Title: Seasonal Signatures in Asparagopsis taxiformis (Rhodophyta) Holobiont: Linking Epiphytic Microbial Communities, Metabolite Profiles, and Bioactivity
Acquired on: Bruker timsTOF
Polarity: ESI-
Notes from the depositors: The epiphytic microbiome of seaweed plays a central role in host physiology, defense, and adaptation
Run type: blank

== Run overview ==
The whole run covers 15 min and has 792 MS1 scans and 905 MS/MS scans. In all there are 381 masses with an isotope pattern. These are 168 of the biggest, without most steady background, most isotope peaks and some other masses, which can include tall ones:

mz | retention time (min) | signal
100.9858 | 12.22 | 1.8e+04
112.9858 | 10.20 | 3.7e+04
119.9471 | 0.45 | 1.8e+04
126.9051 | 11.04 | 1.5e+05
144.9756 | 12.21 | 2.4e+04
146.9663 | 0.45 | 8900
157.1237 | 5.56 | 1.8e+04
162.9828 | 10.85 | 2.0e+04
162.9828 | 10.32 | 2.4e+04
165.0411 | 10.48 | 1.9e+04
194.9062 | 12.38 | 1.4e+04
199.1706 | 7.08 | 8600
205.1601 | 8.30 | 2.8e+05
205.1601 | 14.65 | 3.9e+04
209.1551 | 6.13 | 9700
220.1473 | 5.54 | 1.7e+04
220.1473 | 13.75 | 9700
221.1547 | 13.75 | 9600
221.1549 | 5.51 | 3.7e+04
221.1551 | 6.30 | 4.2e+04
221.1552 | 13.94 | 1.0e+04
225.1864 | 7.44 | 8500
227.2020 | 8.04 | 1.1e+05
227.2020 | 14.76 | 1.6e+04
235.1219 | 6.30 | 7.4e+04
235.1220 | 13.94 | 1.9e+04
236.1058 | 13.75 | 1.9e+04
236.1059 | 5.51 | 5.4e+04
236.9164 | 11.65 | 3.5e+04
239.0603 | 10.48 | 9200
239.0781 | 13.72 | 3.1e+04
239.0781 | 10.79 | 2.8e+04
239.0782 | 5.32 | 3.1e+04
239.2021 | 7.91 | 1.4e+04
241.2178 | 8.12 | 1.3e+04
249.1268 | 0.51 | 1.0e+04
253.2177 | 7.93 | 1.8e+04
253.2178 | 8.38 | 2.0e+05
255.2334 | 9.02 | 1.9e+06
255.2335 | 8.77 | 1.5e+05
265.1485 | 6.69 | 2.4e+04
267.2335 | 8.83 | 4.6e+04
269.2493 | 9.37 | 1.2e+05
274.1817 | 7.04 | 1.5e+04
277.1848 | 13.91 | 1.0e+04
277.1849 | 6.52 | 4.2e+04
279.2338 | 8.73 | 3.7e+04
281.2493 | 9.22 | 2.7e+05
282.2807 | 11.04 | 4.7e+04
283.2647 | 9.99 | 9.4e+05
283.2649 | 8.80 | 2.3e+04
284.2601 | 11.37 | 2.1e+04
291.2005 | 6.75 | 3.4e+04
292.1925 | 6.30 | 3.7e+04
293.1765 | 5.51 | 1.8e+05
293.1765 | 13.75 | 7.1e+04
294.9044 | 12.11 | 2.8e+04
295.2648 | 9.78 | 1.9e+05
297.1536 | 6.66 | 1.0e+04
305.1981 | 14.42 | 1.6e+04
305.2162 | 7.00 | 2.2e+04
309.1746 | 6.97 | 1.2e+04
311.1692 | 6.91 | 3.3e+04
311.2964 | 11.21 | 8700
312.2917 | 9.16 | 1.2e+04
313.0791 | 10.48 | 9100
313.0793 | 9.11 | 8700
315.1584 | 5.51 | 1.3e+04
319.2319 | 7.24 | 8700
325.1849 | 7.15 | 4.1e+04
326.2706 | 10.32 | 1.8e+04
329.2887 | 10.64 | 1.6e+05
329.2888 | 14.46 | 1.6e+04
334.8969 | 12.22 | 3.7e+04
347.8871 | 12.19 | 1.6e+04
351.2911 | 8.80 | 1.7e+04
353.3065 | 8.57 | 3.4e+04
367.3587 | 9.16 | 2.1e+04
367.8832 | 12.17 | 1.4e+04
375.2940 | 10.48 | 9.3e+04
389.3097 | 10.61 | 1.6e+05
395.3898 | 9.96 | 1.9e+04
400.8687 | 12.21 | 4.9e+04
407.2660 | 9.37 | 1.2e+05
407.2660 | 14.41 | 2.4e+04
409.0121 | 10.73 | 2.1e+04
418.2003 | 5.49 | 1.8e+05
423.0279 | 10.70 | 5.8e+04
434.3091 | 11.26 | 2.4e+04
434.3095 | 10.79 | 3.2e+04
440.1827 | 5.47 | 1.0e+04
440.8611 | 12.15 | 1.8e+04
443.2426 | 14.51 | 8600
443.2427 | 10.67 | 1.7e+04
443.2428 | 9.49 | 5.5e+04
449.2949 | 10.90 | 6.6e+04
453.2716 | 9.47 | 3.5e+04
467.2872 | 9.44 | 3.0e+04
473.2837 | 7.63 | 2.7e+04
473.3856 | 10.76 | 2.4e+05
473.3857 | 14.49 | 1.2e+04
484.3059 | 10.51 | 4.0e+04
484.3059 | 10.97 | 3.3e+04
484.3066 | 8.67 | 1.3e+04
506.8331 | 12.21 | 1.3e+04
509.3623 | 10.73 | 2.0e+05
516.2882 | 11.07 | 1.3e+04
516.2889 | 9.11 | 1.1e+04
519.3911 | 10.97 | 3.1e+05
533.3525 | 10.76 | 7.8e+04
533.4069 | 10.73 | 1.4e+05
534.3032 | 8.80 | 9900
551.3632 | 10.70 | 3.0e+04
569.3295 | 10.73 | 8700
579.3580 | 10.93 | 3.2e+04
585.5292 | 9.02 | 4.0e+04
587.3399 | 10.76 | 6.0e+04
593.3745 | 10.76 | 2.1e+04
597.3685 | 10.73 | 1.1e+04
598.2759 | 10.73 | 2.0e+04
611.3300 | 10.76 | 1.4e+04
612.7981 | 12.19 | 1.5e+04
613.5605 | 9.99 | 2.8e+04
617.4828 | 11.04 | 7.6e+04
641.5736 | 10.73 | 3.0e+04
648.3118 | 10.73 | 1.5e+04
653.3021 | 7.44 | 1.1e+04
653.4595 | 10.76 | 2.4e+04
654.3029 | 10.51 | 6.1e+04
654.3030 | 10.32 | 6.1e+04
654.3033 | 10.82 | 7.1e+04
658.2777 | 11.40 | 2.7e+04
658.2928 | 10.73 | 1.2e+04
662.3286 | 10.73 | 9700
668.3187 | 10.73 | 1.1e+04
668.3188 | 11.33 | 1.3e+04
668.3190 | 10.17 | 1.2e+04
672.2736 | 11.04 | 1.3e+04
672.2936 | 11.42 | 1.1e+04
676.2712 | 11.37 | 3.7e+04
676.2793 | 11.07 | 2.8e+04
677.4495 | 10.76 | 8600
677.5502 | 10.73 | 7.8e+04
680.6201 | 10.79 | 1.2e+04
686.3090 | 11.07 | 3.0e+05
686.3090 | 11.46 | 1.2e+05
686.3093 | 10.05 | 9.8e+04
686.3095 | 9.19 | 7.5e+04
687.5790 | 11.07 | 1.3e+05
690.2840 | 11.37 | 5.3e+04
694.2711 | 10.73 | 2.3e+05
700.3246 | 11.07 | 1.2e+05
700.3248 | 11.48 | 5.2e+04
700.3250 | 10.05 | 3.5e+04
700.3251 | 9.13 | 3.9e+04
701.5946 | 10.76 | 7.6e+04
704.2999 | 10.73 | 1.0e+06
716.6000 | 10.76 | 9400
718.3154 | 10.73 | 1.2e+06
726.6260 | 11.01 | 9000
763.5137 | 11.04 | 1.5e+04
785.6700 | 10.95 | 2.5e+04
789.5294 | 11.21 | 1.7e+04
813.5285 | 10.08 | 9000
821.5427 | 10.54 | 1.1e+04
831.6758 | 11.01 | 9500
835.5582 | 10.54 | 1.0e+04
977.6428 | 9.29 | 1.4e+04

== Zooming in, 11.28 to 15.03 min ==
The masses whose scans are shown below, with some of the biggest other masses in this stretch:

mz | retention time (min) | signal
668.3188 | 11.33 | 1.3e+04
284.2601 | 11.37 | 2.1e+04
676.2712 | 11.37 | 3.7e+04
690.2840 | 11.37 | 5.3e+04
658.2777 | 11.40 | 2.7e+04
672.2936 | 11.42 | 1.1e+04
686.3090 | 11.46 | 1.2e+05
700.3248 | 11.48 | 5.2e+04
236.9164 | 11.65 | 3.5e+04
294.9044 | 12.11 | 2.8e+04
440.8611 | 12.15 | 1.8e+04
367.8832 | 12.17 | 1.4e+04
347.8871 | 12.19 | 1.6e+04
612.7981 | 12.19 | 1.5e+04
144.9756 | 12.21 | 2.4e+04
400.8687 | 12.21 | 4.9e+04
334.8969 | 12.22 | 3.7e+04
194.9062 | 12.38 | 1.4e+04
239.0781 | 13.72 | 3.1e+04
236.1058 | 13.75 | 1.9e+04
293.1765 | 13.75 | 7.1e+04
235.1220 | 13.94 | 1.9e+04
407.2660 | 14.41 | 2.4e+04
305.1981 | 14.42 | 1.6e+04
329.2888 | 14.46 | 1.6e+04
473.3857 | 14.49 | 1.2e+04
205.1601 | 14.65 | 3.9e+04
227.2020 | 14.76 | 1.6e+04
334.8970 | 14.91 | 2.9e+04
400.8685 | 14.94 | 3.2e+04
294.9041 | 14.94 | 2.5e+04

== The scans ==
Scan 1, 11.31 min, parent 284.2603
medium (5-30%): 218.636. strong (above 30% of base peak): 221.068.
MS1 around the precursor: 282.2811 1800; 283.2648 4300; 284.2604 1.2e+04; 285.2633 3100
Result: Ion formula probably C17H34NO2-. A better scan would help confirm this. Much of the strong signal is not assigned to this ion.

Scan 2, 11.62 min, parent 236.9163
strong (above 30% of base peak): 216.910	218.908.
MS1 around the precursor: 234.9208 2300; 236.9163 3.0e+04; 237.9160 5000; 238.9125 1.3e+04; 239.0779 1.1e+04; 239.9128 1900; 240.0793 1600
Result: Likely inorganic or metal-containing ion. A better scan would help confirm this. Confidence 0.78.

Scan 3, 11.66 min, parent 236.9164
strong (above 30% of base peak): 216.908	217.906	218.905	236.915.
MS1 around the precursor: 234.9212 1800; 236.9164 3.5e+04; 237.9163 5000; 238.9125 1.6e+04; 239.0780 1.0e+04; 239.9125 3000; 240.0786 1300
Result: Likely inorganic or metal-containing ion. A better scan would help confirm this. Confidence 0.78.

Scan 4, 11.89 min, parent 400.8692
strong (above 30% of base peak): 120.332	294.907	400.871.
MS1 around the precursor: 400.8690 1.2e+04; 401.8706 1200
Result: Likely inorganic or metal-containing ion. A better scan would help confirm this. Confidence 0.78.

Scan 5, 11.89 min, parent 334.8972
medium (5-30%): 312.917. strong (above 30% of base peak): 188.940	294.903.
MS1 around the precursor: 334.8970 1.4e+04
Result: Likely inorganic or metal-containing ion. Confidence 0.80.

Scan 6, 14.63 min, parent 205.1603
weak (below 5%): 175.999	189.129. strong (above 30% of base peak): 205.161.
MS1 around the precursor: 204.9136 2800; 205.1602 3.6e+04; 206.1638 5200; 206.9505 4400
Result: Ion formula C14H21O-; adduct and structure open. A better scan would help confirm this.

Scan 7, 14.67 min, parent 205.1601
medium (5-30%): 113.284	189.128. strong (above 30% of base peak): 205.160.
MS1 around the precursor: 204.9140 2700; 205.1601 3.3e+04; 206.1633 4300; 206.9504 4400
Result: Ion C14H21O-, likely [M-H]- of C14H22O; structure open. A better scan would help confirm this. Confidence 0.88.
Ranked candidates for C14H22O [M-H]-:
8% 2,4-di-tert-Butylphenol, CC(C)(C)c1ccc(O)c(C(C)(C)C)c1
4% 2,5-Di-tert-butylphenol, CC(C)(C)c1ccc(C(C)(C)C)c(O)c1
3% 2,6-Di-tert-butylphenol, CC(C)(C)c1cccc(C(C)(C)C)c1O
85% none of these
Annotated peaks:
189.128 C13H17O- loss of CH4
205.160 C14H21O- (precursor)

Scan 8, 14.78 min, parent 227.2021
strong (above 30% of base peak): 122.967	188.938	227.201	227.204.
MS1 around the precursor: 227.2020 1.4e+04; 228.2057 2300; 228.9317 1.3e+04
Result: Ion formula probably C14H27O2-.

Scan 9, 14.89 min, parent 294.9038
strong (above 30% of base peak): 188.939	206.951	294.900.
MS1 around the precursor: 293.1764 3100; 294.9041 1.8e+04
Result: Likely inorganic or metal-containing ion. A better scan would help confirm this. Confidence 0.78.

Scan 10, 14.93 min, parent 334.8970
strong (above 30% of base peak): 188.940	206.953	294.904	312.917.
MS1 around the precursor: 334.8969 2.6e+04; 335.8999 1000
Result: Likely inorganic or metal-containing ion. Confidence 0.80.

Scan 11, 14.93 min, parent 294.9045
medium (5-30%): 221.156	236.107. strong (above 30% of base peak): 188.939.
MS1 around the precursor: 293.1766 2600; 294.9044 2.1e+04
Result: Likely inorganic or metal-containing ion. A better scan would help confirm this. Confidence 0.78.

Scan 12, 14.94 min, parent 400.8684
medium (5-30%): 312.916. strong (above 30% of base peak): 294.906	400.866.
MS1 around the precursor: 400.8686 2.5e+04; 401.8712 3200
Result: Likely inorganic or metal-containing ion. A better scan would help confirm this. Confidence 0.78.

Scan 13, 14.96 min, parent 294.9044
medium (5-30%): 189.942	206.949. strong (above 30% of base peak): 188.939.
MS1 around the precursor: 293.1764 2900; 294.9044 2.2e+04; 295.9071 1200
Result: Likely inorganic or metal-containing ion. A better scan would help confirm this. Confidence 0.78.

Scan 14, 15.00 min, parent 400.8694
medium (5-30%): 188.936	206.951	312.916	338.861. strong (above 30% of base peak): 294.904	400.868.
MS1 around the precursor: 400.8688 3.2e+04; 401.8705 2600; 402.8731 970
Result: Likely inorganic or metal-containing ion. Confidence 0.80.

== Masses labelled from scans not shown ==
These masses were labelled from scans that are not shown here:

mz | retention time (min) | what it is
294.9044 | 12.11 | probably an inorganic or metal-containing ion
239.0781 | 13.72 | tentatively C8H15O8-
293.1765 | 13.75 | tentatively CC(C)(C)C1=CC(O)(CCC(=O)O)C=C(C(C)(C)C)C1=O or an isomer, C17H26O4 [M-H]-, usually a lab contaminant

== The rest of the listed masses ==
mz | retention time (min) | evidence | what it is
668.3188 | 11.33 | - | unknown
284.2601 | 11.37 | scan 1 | tentatively C17H34NO2- (the spectrum may be mixed)
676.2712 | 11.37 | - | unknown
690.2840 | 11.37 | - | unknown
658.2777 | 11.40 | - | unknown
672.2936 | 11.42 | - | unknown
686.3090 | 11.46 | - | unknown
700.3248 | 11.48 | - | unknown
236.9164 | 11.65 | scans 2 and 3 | probably an inorganic or metal-containing ion
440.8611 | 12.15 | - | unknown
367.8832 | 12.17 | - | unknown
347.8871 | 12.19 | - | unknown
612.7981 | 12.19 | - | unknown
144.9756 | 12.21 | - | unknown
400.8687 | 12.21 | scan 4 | probably an inorganic or metal-containing ion
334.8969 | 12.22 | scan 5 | probably an inorganic or metal-containing ion
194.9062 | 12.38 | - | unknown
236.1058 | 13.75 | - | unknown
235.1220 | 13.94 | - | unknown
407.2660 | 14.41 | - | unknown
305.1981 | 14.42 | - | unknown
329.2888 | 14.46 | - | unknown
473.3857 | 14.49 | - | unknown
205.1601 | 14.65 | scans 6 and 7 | probably C14H22O [M-H]-
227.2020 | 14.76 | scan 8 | tentatively C14H27O2-
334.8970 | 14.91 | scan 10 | probably an inorganic or metal-containing ion
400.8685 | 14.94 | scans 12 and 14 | probably an inorganic or metal-containing ion
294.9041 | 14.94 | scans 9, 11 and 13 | probably an inorganic or metal-containing ion